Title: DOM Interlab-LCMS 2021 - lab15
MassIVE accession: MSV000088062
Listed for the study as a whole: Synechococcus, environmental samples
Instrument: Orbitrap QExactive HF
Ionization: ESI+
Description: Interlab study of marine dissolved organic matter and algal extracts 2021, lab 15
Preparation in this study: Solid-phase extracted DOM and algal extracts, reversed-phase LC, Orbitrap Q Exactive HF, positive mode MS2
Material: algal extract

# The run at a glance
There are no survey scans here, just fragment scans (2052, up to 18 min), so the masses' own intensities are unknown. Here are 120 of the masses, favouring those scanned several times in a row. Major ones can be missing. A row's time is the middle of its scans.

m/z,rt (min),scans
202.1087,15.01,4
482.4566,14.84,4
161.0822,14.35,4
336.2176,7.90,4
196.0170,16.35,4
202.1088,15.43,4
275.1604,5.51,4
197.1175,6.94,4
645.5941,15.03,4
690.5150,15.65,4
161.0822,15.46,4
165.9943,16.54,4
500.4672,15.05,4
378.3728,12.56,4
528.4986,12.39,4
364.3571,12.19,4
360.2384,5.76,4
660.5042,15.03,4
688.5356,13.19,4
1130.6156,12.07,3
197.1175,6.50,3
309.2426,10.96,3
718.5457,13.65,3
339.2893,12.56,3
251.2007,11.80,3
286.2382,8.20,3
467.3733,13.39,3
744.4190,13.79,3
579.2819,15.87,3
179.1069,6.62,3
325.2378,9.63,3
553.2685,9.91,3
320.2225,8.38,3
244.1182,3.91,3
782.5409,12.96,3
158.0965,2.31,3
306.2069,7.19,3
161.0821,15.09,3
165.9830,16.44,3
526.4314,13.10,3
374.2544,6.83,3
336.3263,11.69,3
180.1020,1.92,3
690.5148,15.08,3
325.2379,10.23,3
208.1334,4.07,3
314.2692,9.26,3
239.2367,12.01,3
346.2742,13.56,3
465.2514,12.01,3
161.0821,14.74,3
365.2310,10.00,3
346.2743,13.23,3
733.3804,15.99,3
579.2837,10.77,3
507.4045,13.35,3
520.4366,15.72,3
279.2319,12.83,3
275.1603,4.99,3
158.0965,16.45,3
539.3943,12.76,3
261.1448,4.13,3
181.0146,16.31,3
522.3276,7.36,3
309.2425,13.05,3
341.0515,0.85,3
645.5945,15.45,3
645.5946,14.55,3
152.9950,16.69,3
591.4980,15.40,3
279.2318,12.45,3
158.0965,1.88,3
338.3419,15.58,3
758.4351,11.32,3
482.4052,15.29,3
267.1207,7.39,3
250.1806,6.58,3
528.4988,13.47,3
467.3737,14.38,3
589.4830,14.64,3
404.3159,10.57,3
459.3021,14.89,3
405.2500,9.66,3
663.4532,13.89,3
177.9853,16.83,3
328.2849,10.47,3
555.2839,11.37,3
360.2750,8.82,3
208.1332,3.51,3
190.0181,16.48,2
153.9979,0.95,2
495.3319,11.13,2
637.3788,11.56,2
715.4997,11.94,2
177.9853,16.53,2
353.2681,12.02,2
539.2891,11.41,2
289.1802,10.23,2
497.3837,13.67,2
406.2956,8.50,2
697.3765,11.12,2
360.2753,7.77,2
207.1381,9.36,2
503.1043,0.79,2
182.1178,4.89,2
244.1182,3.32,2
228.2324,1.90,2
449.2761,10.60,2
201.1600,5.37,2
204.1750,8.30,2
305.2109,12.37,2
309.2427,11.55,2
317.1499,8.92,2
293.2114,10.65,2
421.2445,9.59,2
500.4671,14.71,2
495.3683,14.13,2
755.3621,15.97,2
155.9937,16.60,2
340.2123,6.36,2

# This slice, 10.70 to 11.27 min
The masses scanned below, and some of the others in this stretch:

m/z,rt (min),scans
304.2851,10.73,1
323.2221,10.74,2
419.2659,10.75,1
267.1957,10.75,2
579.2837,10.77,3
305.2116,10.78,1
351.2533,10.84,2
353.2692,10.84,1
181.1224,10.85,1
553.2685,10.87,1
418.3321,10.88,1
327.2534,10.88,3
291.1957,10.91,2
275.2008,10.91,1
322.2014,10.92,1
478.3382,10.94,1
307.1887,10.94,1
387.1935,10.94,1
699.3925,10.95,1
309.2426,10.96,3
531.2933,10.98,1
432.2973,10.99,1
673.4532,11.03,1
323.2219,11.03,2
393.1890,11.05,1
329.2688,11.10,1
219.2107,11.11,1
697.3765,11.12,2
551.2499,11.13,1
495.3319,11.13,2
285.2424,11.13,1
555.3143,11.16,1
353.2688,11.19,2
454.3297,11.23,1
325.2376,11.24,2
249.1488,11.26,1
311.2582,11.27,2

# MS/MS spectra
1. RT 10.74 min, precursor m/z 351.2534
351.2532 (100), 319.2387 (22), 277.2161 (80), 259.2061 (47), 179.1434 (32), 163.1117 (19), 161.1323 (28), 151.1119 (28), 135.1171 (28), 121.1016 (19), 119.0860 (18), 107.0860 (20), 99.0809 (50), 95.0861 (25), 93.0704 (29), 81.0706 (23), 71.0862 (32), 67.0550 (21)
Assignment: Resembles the [M+H]+ spectrum of FA 18:3;O (m/z 295.2268); the precursor differs by +C3H4O. Ion C21H35O4+, neutral C21H34O4. The link is tentative.
Peak assignments: m/z 67.0550 C5H7+ | m/z 71.0862 C5H11+ | m/z 81.0706 C6H9+ | m/z 93.0704 C7H9+ | m/z 95.0861 C7H11+ | m/z 99.0809 C6H11O+ | m/z 107.0860 C8H11+ | m/z 119.0860 C9H11+ | m/z 121.1016 C9H13+ | m/z 135.1171 C10H15+ | m/z 151.1119 C10H15O+ | m/z 161.1323 C12H17+ | m/z 163.1117 C11H15O+ | m/z 179.1434 C12H19O+ | m/z 277.2161 C18H29O2+ (loss of C3H6O2) | m/z 351.2532 C21H35O4+ (precursor)

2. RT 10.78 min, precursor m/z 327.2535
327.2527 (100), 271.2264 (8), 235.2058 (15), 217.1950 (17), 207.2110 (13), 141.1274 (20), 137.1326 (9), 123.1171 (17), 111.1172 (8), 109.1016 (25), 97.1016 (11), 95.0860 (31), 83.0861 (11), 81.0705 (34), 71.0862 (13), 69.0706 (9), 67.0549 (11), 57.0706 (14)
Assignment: Composition C19H35O4+; not identified further. (p = 1.00).
Peak assignments: m/z 57.0706 C4H9+ | m/z 67.0549 C5H7+ | m/z 69.0706 C5H9+ | m/z 71.0862 C5H11+ | m/z 81.0705 C6H9+ | m/z 83.0861 C6H11+ | m/z 95.0860 C7H11+ | m/z 97.1016 C7H13+ | m/z 109.1016 C8H13+ | m/z 111.1172 C8H15+ | m/z 123.1171 C9H15+ | m/z 137.1326 C10H17+ | m/z 141.1274 C9H17O+ | m/z 207.2110 C15H27+ | m/z 217.1950 C16H25+ | m/z 235.2058 C16H27O+ (loss of C3H8O3) | m/z 327.2527 C19H35O4+ (precursor)

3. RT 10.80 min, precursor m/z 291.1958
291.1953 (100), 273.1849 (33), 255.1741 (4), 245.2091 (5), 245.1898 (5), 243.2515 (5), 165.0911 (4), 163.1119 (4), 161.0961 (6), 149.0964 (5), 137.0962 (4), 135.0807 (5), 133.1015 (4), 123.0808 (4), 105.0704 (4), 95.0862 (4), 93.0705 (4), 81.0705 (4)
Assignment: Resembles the [M+H]+ spectrum of Isopetasol (CC(C)=C1CC2(C)C(=CC1=O)CCC(O)C2C, m/z 235.1693); the precursor differs by +C3H4O. Formula C18H26O3, [M+H]+. Treat the relationship as a lead only.
Peak assignments: m/z 81.0705 C6H9+ | m/z 93.0705 C7H9+ | m/z 95.0862 C7H11+ | m/z 105.0704 C8H9+ | m/z 123.0808 C8H11O+ | m/z 133.1015 C10H13+ | m/z 135.0807 C9H11O+ | m/z 137.0962 C9H13O+ | m/z 149.0964 C10H13O+ | m/z 161.0961 C11H13O+ | m/z 163.1119 C11H15O+ | m/z 165.0911 C10H13O2+ | m/z 245.1898 C17H25O+ (loss of CH2O2) | m/z 273.1849 C18H25O2+ (loss of H2O) | m/z 291.1953 C18H27O3+ (precursor)

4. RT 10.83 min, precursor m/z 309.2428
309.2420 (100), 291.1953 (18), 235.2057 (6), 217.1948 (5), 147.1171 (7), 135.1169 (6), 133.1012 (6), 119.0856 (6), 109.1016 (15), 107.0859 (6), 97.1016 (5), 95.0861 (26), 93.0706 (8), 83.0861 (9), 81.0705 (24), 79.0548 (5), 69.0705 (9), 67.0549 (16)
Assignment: A weak lead: MG 16:2, C19H34O4, [M+H-H2O]+. (p = 0.56).
Peak assignments: m/z 67.0549 C5H7+ | m/z 69.0705 C5H9+ | m/z 79.0548 C6H7+ | m/z 81.0705 C6H9+ | m/z 83.0861 C6H11+ | m/z 93.0706 C7H9+ | m/z 95.0861 C7H11+ | m/z 97.1016 C7H13+ | m/z 107.0859 C8H11+ | m/z 109.1016 C8H13+ | m/z 119.0856 C9H11+ | m/z 133.1012 C10H13+ | m/z 135.1169 C10H15+ | m/z 147.1171 C11H15+ | m/z 235.2057 C16H27O+ (loss of C3H6O2) | m/z 309.2420 C19H33O3+ (precursor)

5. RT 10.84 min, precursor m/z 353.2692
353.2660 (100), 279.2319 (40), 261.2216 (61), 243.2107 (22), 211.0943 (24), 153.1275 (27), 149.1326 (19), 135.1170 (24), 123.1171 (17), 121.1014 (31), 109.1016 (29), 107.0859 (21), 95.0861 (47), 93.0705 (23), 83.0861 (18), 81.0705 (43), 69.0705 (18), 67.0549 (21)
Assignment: Composition C21H37O4+; not identified further. (p = 1.00).
Peak assignments: m/z 67.0549 C5H7+ | m/z 69.0705 C5H9+ | m/z 81.0705 C6H9+ | m/z 83.0861 C6H11+ | m/z 93.0705 C7H9+ | m/z 95.0861 C7H11+ | m/z 107.0859 C8H11+ | m/z 109.1016 C8H13+ | m/z 121.1014 C9H13+ | m/z 123.1171 C9H15+ | m/z 135.1170 C10H15+ | m/z 149.1326 C11H17+ | m/z 153.1275 C10H17O+ | m/z 243.2107 C18H27+ | m/z 261.2216 C18H29O+ (loss of C3H8O3) | m/z 279.2319 C18H31O2+ (loss of C3H6O2) | m/z 353.2660 C21H37O4+ (precursor)

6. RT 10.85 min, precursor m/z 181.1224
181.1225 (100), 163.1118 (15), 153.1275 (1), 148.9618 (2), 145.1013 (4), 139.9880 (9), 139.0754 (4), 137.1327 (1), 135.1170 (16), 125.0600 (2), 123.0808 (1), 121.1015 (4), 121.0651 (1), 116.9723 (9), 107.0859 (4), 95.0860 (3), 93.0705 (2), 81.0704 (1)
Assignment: Likely Dihydroactinidiolide, CC1(C)CCCC2(C)OC(=O)C=C12 (C11H16O2, [M+H]+). (p = 0.81). Likely class: Benzofurans.
Structure candidates for C11H16O2 [M+H]+, most likely first: Dihydroactinidiolide, CC1(C)CCCC2(C)OC(=O)C=C12, p=81% | none of these, p=19%
Peak assignments: m/z 81.0704 C6H9+ | m/z 93.0705 C7H9+ (loss of C4H8O2) | m/z 95.0860 C7H11+ (loss of C4H6O2) | m/z 107.0859 C8H11+ (loss of C3H6O2) | m/z 121.0651 C8H9O+ (loss of C3H8O) | m/z 121.1015 C9H13+ (loss of C2H4O2) | m/z 123.0808 C8H11O+ (loss of C3H6O) | m/z 125.0600 C7H9O2+ (loss of C4H8) | m/z 135.1170 C10H15+ (loss of CH2O2) | m/z 137.1327 C10H17+ (loss of CO2) | m/z 139.0754 C8H11O2+ (loss of C3H6) | m/z 145.1013 C11H13+ (loss of 2 H2O) | m/z 153.1275 C10H17O+ (loss of CO) | m/z 163.1118 C11H15O+ (loss of H2O) | m/z 181.1225 C11H17O2+ (precursor)

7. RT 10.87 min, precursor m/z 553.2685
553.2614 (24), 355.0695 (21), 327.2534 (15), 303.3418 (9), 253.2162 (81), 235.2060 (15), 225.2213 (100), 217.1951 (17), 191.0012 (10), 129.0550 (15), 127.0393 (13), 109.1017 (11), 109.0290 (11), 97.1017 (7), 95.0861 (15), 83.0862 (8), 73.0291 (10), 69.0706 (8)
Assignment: Fragments with one fitting formula: 129.0550 C6H9O3+, 127.0393 C6H7O3+, 109.1017 C8H13+, 109.0290 C6H5O2+, 97.1017 C7H13+, 95.0861 C7H11+, 83.0862 C6H11+, 73.0291 C3H5O2+, 69.0706 C5H9+.

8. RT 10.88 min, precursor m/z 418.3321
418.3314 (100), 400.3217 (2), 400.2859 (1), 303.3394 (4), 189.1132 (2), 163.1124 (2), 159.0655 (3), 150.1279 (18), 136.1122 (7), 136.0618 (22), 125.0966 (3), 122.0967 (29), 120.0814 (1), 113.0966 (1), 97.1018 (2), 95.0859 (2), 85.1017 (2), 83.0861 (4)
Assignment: Composition C26H44NO3+; not identified further. (p = 0.98).
Peak assignments: m/z 83.0861 C6H11+ | m/z 85.1017 C6H13+ | m/z 95.0859 C7H11+ | m/z 97.1018 C7H13+ | m/z 113.0966 C7H13O+ | m/z 120.0814 C8H10N+ | m/z 122.0967 C8H12N+ | m/z 125.0966 C8H13O+ | m/z 136.1122 C9H14N+ | m/z 150.1279 C10H16N+ | m/z 163.1124 C11H15O+ | m/z 400.3217 C26H42NO2+ (loss of H2O) | m/z 418.3314 C26H44NO3+ (precursor)

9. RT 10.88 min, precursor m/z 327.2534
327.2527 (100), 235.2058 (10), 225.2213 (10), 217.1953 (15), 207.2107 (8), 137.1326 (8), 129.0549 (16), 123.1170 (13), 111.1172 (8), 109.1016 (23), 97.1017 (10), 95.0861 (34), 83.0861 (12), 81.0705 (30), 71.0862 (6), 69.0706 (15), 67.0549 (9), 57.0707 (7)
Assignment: Composition C19H35O4+; not identified further. (p = 1.00).
Peak assignments: m/z 57.0707 C4H9+ | m/z 67.0549 C5H7+ | m/z 69.0706 C5H9+ | m/z 71.0862 C5H11+ | m/z 81.0705 C6H9+ | m/z 83.0861 C6H11+ | m/z 95.0861 C7H11+ | m/z 97.1017 C7H13+ | m/z 109.1016 C8H13+ | m/z 111.1172 C8H15+ | m/z 123.1170 C9H15+ | m/z 129.0549 C6H9O3+ | m/z 137.1326 C10H17+ | m/z 207.2107 C15H27+ | m/z 217.1953 C16H25+ | m/z 225.2213 C15H29O+ | m/z 235.2058 C16H27O+ (loss of C3H8O3) | m/z 327.2527 C19H35O4+ (precursor)

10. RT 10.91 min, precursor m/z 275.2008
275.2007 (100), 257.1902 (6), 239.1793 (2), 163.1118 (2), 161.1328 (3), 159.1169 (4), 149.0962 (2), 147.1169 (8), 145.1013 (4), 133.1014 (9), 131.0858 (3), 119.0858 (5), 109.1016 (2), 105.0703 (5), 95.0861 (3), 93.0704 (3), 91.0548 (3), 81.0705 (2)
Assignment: Composition C18H27O2+; not identified further. (p = 1.00). Likely class: Fatty Acyls.
Peak assignments: m/z 81.0705 C6H9+ | m/z 91.0548 C7H7+ | m/z 93.0704 C7H9+ | m/z 95.0861 C7H11+ | m/z 105.0703 C8H9+ | m/z 109.1016 C8H13+ | m/z 119.0858 C9H11+ | m/z 131.0858 C10H11+ | m/z 133.1014 C10H13+ | m/z 145.1013 C11H13+ | m/z 147.1169 C11H15+ | m/z 149.0962 C10H13O+ | m/z 159.1169 C12H15+ | m/z 161.1328 C12H17+ | m/z 163.1118 C11H15O+ | m/z 239.1793 C18H23+ (loss of 2 H2O) | m/z 257.1902 C18H25O+ (loss of H2O) | m/z 275.2007 C18H27O2+ (precursor)

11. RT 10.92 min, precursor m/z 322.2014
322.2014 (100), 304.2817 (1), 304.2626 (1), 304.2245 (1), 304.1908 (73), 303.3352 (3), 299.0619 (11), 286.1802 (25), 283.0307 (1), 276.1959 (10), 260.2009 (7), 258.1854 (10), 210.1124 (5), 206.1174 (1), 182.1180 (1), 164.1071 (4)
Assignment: Ion C18H28NO4+, likely [M+H]+ of C18H27NO4; structure open. (p = 0.98).
Peak assignments: m/z 164.1071 C10H14NO+ | m/z 210.1124 C11H16NO3+ | m/z 258.1854 C17H24NO+ (loss of CH2O2 + H2O) | m/z 260.2009 C17H26NO+ (loss of CH2O3) | m/z 276.1959 C17H26NO2+ (loss of CH2O2) | m/z 286.1802 C18H24NO2+ (loss of 2 H2O) | m/z 304.1908 C18H26NO3+ (loss of H2O) | m/z 322.2014 C18H28NO4+ (precursor)

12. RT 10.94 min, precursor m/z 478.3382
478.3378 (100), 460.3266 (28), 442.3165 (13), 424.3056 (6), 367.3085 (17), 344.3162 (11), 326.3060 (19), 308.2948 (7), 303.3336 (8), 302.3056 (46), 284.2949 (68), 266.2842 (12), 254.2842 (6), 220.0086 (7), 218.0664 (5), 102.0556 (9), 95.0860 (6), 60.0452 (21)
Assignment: Ion C24H48NO8+, likely [M+H]+ of C24H47NO8; structure open. (p = 0.95).
Peak assignments: m/z 60.0452 C2H6NO+ | m/z 95.0860 C7H11+ | m/z 102.0556 C4H8NO2+ | m/z 218.0664 C8H12NO6+ | m/z 254.2842 C17H36N+ | m/z 266.2842 C18H36N+ | m/z 284.2949 C18H38NO+ | m/z 302.3056 C18H40NO2+ | m/z 308.2948 C20H38NO+ | m/z 326.3060 C20H40NO2+ | m/z 344.3162 C20H42NO3+ | m/z 424.3056 C24H42NO5+ (loss of 3 H2O) | m/z 442.3165 C24H44NO6+ (loss of 2 H2O) | m/z 460.3266 C24H46NO7+ (loss of H2O) | m/z 478.3378 C24H48NO8+ (precursor)

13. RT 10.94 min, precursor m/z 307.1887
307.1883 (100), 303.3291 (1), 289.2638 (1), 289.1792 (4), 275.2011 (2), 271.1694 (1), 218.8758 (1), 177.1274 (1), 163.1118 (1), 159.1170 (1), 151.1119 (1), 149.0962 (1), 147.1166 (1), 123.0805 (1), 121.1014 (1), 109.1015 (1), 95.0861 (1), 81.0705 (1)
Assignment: Neutral losses: H2O to 289.1792, 2 H2O to 271.1694. Fragments with one fitting formula: 159.1170 C12H15+, 151.1119 C10H15O+, 123.0805 C8H11O+, 121.1014 C9H13+, 109.1015 C8H13+, 95.0861 C7H11+, 81.0705 C6H9+.

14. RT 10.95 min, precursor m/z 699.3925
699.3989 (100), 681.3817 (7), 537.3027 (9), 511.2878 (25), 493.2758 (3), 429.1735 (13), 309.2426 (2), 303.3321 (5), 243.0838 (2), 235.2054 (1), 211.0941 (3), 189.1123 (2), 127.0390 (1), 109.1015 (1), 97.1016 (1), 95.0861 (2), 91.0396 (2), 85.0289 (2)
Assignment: Fragments with one fitting formula: 95.0861 C7H11+, 91.0396 C3H7O3+, 85.0289 C4H5O2+.

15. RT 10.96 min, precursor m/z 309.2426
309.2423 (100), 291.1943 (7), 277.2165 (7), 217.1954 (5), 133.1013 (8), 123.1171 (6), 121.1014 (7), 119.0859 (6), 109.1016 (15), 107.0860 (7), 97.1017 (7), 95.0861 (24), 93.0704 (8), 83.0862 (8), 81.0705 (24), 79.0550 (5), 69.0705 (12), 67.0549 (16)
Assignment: Composition C19H33O3+; not identified further. (p = 1.00).
Peak assignments: m/z 67.0549 C5H7+ | m/z 69.0705 C5H9+ | m/z 79.0550 C6H7+ | m/z 81.0705 C6H9+ | m/z 83.0862 C6H11+ | m/z 93.0704 C7H9+ | m/z 95.0861 C7H11+ | m/z 97.1017 C7H13+ | m/z 107.0860 C8H11+ | m/z 109.1016 C8H13+ | m/z 119.0859 C9H11+ | m/z 121.1014 C9H13+ | m/z 123.1171 C9H15+ | m/z 133.1013 C10H13+ | m/z 217.1954 C16H25+ (loss of C3H8O3) | m/z 277.2165 C18H29O2+ (loss of CH4O) | m/z 309.2423 C19H33O3+ (precursor)

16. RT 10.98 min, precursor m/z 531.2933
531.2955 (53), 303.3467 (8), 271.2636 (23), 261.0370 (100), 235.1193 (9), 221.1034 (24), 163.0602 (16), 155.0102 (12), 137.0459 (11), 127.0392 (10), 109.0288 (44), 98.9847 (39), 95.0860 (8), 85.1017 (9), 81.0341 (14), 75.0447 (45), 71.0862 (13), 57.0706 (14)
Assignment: Likely the lipid LPI O-14:0 (C23H47O11P, [M+H]+). (p = 0.72).
Peak assignments: m/z 57.0706 C4H9+ | m/z 71.0862 C5H11+ | m/z 75.0447 C3H7O2+ | m/z 81.0341 C5H5O+ | m/z 85.1017 C6H13+ | m/z 95.0860 C7H11+ | m/z 98.9847 H4O4P+ | m/z 109.0288 C6H5O2+ | m/z 127.0392 C6H7O3+ | m/z 137.0459 C4H9O5+ | m/z 155.0102 C3H8O5P+ | m/z 163.0602 C6H11O5+ | m/z 221.1034 C9H17O6+ | m/z 235.1193 C10H19O6+ | m/z 261.0370 C6H14O9P+ | m/z 271.2636 C17H35O2+ | m/z 531.2955 C23H48O11P+ (precursor)

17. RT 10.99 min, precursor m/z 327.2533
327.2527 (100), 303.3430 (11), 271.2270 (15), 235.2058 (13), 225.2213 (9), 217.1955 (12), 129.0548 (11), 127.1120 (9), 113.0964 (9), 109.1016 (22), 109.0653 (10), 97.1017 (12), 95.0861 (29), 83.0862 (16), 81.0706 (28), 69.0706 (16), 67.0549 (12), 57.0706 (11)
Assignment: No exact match. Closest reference: MG 18:1 ([M+H]+ 357.2999), shifted by -30.0470 (-C2H6). So [M+H]+ of C19H34O4. The link is tentative.
Peak assignments: m/z 57.0706 C4H9+ | m/z 67.0549 C5H7+ | m/z 69.0706 C5H9+ | m/z 81.0706 C6H9+ | m/z 83.0862 C6H11+ | m/z 95.0861 C7H11+ | m/z 97.1017 C7H13+ | m/z 109.0653 C7H9O+ | m/z 109.1016 C8H13+ | m/z 129.0548 C6H9O3+ | m/z 217.1955 C16H25+ | m/z 235.2058 C16H27O+ (loss of C3H8O3) | m/z 327.2527 C19H35O4+ (precursor)

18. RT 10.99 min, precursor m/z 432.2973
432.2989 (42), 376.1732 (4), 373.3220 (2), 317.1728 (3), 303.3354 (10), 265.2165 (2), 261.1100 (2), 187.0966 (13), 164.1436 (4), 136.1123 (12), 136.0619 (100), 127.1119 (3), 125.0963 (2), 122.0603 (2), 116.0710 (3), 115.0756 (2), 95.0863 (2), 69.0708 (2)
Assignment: Ion C23H38N5O3+, likely [M+H]+ of C23H37N5O3; structure open. (p = 0.93). Likely class: Imidazopyrimidines.
Structure candidates for C23H37N5O3 [M+H]+, most likely first: O=C(O)CCCCCCCCCCCCCCCCC(=O)Nc1ncnc2nc[nH]c12 (in silico), p=14% | 9-(6-aminopurin-9-yl)-8-oxooctadecanoic acid, CCCCCCCCCC(C(=O)CCCCCCC(=O)O)n1cnc2c(N)ncnc21, p=4% | 10-(6-aminopurin-9-yl)-8-oxooctadecanoic acid, CCCCCCCCC(CC(=O)CCCCCCC(=O)O)n1cnc2c(N)ncnc21, p=3% | none of these, p=79%
Peak assignments: m/z 136.0619 C5H6N5+ | m/z 136.1123 C9H14N+ | m/z 432.2989 C23H38N5O3+ (precursor)

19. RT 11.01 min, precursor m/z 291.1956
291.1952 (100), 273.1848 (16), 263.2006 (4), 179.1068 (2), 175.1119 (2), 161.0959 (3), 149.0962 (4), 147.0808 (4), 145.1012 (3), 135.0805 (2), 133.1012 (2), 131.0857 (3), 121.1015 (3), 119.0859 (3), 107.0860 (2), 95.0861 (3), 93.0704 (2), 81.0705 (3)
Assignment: Composition C18H27O3+; not identified further. (p = 1.00).
Peak assignments: m/z 81.0705 C6H9+ | m/z 93.0704 C7H9+ | m/z 95.0861 C7H11+ | m/z 107.0860 C8H11+ | m/z 119.0859 C9H11+ | m/z 121.1015 C9H13+ | m/z 131.0857 C10H11+ | m/z 133.1012 C10H13+ | m/z 135.0805 C9H11O+ | m/z 145.1012 C11H13+ | m/z 147.0808 C10H11O+ | m/z 149.0962 C10H13O+ | m/z 161.0959 C11H13O+ | m/z 175.1119 C12H15O+ | m/z 179.1068 C11H15O2+ | m/z 263.2006 C17H27O2+ (loss of CO) | m/z 273.1848 C18H25O2+ (loss of H2O) | m/z 291.1952 C18H27O3+ (precursor)

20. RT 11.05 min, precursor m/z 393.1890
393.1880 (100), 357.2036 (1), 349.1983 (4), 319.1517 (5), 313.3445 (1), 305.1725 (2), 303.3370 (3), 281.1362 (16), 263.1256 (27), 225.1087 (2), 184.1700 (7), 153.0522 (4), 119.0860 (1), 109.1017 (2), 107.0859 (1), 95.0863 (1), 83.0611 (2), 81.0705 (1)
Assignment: Fragments with one fitting formula: 109.1017 C8H13+, 83.0611 C4H7N2+.

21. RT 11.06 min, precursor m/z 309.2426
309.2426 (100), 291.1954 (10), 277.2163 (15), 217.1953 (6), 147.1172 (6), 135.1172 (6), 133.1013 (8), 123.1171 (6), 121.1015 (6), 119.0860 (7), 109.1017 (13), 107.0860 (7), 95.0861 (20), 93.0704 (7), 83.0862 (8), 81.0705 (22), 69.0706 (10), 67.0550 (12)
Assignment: A weak lead: FA 18:3;O methyl ester, C19H32O3, [M+H]+. (p = 0.62).
Peak assignments: m/z 67.0550 C5H7+ | m/z 69.0706 C5H9+ | m/z 81.0705 C6H9+ | m/z 83.0862 C6H11+ | m/z 93.0704 C7H9+ | m/z 95.0861 C7H11+ | m/z 107.0860 C8H11+ | m/z 109.1017 C8H13+ | m/z 119.0860 C9H11+ | m/z 121.1015 C9H13+ | m/z 123.1171 C9H15+ | m/z 133.1013 C10H13+ | m/z 135.1172 C10H15+ | m/z 147.1172 C11H15+ | m/z 217.1953 C16H25+ (loss of C3H8O3) | m/z 277.2163 C18H29O2+ (loss of CH4O) | m/z 309.2426 C19H33O3+ (precursor)

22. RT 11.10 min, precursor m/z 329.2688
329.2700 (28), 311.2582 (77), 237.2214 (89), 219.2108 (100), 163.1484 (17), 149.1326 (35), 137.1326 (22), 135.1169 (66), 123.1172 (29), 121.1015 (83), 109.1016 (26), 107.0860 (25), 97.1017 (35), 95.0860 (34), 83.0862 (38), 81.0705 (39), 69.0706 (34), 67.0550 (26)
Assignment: Ion C19H37O4+, likely [M+H]+ of C19H36O4; structure open. (p = 0.96). Likely class: Glycerolipids.
Peak assignments: m/z 67.0550 C5H7+ | m/z 69.0706 C5H9+ | m/z 81.0705 C6H9+ | m/z 83.0862 C6H11+ | m/z 95.0860 C7H11+ | m/z 97.1017 C7H13+ | m/z 107.0860 C8H11+ | m/z 109.1016 C8H13+ | m/z 121.1015 C9H13+ | m/z 123.1172 C9H15+ | m/z 135.1169 C10H15+ | m/z 137.1326 C10H17+ | m/z 149.1326 C11H17+ | m/z 163.1484 C12H19+ | m/z 219.2108 C16H27+ | m/z 237.2214 C16H29O+ (loss of C3H8O3) | m/z 311.2582 C19H35O3+ (loss of H2O) | m/z 329.2700 C19H37O4+ (precursor)

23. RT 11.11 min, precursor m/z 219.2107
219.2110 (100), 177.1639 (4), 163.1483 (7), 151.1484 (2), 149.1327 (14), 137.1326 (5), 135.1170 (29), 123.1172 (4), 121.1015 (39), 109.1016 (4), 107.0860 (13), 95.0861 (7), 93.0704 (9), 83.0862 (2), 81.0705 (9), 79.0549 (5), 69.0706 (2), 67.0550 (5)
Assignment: Composition C16H27+; not identified further. Possibly formed in the source. (p = 1.00).
Peak assignments: m/z 67.0550 C5H7+ | m/z 69.0706 C5H9+ | m/z 79.0549 C6H7+ | m/z 81.0705 C6H9+ | m/z 83.0862 C6H11+ | m/z 93.0704 C7H9+ | m/z 95.0861 C7H11+ | m/z 107.0860 C8H11+ | m/z 109.1016 C8H13+ | m/z 121.1015 C9H13+ (loss of C7H14) | m/z 123.1172 C9H15+ (loss of C7H12) | m/z 135.1170 C10H15+ (loss of C6H12) | m/z 137.1326 C10H17+ (loss of C6H10) | m/z 149.1327 C11H17+ (loss of C5H10) | m/z 151.1484 C11H19+ (loss of C5H8) | m/z 163.1483 C12H19+ (loss of C4H8) | m/z 177.1639 C13H21+ (loss of C3H6) | m/z 219.2110 C16H27+ (precursor)

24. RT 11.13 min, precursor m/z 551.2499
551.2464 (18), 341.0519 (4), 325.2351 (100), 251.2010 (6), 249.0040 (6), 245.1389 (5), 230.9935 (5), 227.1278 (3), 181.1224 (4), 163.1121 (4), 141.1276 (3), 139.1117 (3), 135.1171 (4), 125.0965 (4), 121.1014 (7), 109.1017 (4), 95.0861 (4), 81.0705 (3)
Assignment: A weak lead: SQMG 14:0, C23H44O11S, [M+Na]+. (p = 0.68).
Peak assignments: m/z 121.1014 C9H13+ | m/z 125.0965 C8H13O+ | m/z 181.1224 C11H17O2+ | m/z 245.1389 C12H21O5+ | m/z 251.2010 C16H27O2+ | m/z 325.2351 C17H34NaO4+ | m/z 551.2464 C23H44NaO11S+ (precursor)

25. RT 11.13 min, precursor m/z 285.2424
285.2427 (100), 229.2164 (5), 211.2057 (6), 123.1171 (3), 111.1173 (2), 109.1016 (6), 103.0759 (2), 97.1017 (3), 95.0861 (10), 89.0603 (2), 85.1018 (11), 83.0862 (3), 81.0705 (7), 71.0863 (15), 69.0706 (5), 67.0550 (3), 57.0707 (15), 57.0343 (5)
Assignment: Ion C17H33O3+, likely [M+H-H2O]+ of C17H34O4; structure open. (p = 0.85). Likely class: Glycerolipids.
Peak assignments: m/z 57.0343 C3H5O+ | m/z 57.0707 C4H9+ | m/z 67.0550 C5H7+ | m/z 69.0706 C5H9+ | m/z 71.0863 C5H11+ | m/z 81.0705 C6H9+ | m/z 83.0862 C6H11+ | m/z 85.1018 C6H13+ | m/z 95.0861 C7H11+ | m/z 97.1017 C7H13+ | m/z 103.0759 C5H11O2+ | m/z 109.1016 C8H13+ | m/z 111.1173 C8H15+ | m/z 123.1171 C9H15+ | m/z 211.2057 C14H27O+ (loss of C3H6O2) | m/z 229.2164 C14H29O2+ (loss of C3H4O) | m/z 285.2427 C17H33O3+ (precursor)

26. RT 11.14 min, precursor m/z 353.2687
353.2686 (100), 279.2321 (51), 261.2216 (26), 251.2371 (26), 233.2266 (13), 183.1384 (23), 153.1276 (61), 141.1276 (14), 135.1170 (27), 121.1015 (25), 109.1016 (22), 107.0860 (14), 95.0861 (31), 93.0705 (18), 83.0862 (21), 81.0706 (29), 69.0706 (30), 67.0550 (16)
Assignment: A weak lead: MG 18:2;O, C21H38O5, [M+H-H2O]+. (p = 0.52).
Peak assignments: m/z 67.0550 C5H7+ | m/z 69.0706 C5H9+ | m/z 81.0706 C6H9+ | m/z 83.0862 C6H11+ | m/z 93.0705 C7H9+ | m/z 95.0861 C7H11+ | m/z 107.0860 C8H11+ | m/z 109.1016 C8H13+ | m/z 121.1015 C9H13+ | m/z 135.1170 C10H15+ | m/z 141.1276 C9H17O+ | m/z 153.1276 C10H17O+ | m/z 183.1384 C11H19O2+ | m/z 233.2266 C17H29+ | m/z 251.2371 C17H31O+ | m/z 261.2216 C18H29O+ (loss of C3H8O3) | m/z 279.2321 C18H31O2+ (loss of C3H6O2) | m/z 353.2686 C21H37O4+ (precursor)

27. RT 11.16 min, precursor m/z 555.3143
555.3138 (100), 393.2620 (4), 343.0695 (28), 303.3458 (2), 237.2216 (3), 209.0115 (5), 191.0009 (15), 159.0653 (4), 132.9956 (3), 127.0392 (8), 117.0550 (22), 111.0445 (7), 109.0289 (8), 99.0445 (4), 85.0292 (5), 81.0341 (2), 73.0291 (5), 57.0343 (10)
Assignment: Neutral losses: C6H10O5 to 393.2620. Fragments with one fitting formula: 127.0392 C6H7O3+, 117.0550 C5H9O3+, 111.0445 C6H7O2+, 109.0289 C6H5O2+, 99.0445 C5H7O2+, 85.0292 C4H5O2+, 81.0341 C5H5O+, 73.0291 C3H5O2+, 57.0343 C3H5O+.

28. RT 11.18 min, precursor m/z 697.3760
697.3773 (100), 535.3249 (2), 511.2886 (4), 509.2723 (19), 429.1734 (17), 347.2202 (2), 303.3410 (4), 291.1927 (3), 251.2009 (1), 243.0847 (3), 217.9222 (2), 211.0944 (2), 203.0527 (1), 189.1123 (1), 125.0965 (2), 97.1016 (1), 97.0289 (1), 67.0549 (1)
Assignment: Ion C34H58NaO13+, likely [M+Na]+ of C34H58O13; structure open. (p = 0.73).
Peak assignments: m/z 67.0549 C5H7+ | m/z 97.0289 C5H5O2+ | m/z 97.1016 C7H13+ | m/z 125.0965 C8H13O+ | m/z 189.1123 C9H17O4+ | m/z 203.0527 C6H12NaO6+ | m/z 211.0944 C9H16NaO4+ | m/z 243.0847 C9H16NaO6+ | m/z 251.2009 C16H27O2+ | m/z 347.2202 C19H32NaO4+ | m/z 429.1734 C18H30NaO10+ | m/z 509.2723 C25H42NaO9+ | m/z 511.2886 C25H44NaO9+ | m/z 535.3249 C28H48NaO8+ | m/z 697.3773 C34H58NaO13+ (precursor)

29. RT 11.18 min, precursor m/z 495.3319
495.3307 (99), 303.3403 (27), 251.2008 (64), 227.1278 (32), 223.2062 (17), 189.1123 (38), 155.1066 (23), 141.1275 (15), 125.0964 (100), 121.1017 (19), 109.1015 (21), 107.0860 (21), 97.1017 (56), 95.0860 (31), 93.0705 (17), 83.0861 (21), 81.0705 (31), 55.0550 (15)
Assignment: Tentative composition C28H47O7+. (p = 0.84).
Peak assignments: m/z 55.0550 C4H7+ | m/z 81.0705 C6H9+ | m/z 83.0861 C6H11+ | m/z 93.0705 C7H9+ | m/z 95.0860 C7H11+ | m/z 97.1017 C7H13+ | m/z 107.0860 C8H11+ | m/z 109.1015 C8H13+ | m/z 121.1017 C9H13+ | m/z 125.0964 C8H13O+ | m/z 141.1275 C9H17O+ | m/z 155.1066 C9H15O2+ | m/z 189.1123 C9H17O4+ | m/z 223.2062 C15H27O+ | m/z 227.1278 C12H19O4+ | m/z 251.2008 C16H27O2+ | m/z 495.3307 C28H47O7+ (precursor)

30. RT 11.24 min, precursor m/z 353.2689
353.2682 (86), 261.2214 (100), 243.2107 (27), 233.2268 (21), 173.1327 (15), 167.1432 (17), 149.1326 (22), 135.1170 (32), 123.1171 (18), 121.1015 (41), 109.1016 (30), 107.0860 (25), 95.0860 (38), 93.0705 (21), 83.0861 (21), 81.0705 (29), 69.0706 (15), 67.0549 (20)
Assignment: Composition C21H37O4+; not identified further. (p = 1.00). Likely class: Fatty Acyls.
Peak assignments: m/z 67.0549 C5H7+ | m/z 69.0706 C5H9+ | m/z 81.0705 C6H9+ | m/z 83.0861 C6H11+ | m/z 93.0705 C7H9+ | m/z 95.0860 C7H11+ | m/z 107.0860 C8H11+ | m/z 109.1016 C8H13+ | m/z 121.1015 C9H13+ | m/z 123.1171 C9H15+ | m/z 135.1170 C10H15+ | m/z 149.1326 C11H17+ | m/z 167.1432 C11H19O+ | m/z 173.1327 C13H17+ | m/z 233.2268 C17H29+ | m/z 243.2107 C18H27+ | m/z 261.2214 C18H29O+ (loss of C3H8O3) | m/z 353.2682 C21H37O4+ (precursor)

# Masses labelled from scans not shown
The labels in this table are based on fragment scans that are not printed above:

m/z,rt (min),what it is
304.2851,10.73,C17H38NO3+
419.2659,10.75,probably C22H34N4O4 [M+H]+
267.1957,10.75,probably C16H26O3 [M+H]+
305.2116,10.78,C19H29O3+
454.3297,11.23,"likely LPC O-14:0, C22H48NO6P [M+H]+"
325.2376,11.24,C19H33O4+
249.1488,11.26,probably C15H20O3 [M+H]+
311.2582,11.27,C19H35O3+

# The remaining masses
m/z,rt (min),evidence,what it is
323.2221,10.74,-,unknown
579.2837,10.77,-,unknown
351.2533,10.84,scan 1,probably C21H34O4 [M+H]+
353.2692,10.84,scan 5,C21H37O4+
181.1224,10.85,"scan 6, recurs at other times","likely Dihydroactinidiolide, C11H16O2 [M+H]+ (perhaps background, or a peak's tail)"
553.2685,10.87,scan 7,unknown
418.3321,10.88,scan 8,C26H44NO3+
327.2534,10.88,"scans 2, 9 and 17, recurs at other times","probably C19H34O4 [M+H]+ (perhaps background, or a peak's tail)"
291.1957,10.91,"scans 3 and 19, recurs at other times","probably C18H26O3 [M+H]+ (perhaps background, or a peak's tail)"
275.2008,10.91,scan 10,C18H27O2+
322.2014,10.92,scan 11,probably C18H27NO4 [M+H]+
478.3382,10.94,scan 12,probably C24H47NO8 [M+H]+
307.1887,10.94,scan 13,unknown
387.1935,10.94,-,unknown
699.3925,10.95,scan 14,unknown
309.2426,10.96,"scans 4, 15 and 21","tentatively MG 16:2, C19H34O4 [M+H-H2O]+"
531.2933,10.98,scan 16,"likely LPI O-14:0, C23H47O11P [M+H]+"
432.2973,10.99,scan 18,probably C23H37N5O3 [M+H]+
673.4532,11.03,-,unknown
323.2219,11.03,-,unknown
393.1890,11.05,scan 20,unknown
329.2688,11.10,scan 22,probably C19H36O4 [M+H]+
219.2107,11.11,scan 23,C16H27+
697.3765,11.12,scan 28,probably C34H58O13 [M+Na]+
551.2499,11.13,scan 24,"tentatively SQMG 14:0, C23H44O11S [M+Na]+"
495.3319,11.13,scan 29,tentatively C28H47O7+
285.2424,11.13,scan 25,probably C17H34O4 [M+H-H2O]+
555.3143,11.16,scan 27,unknown
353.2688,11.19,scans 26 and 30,"tentatively MG 18:2;O, C21H38O5 [M+H-H2O]+"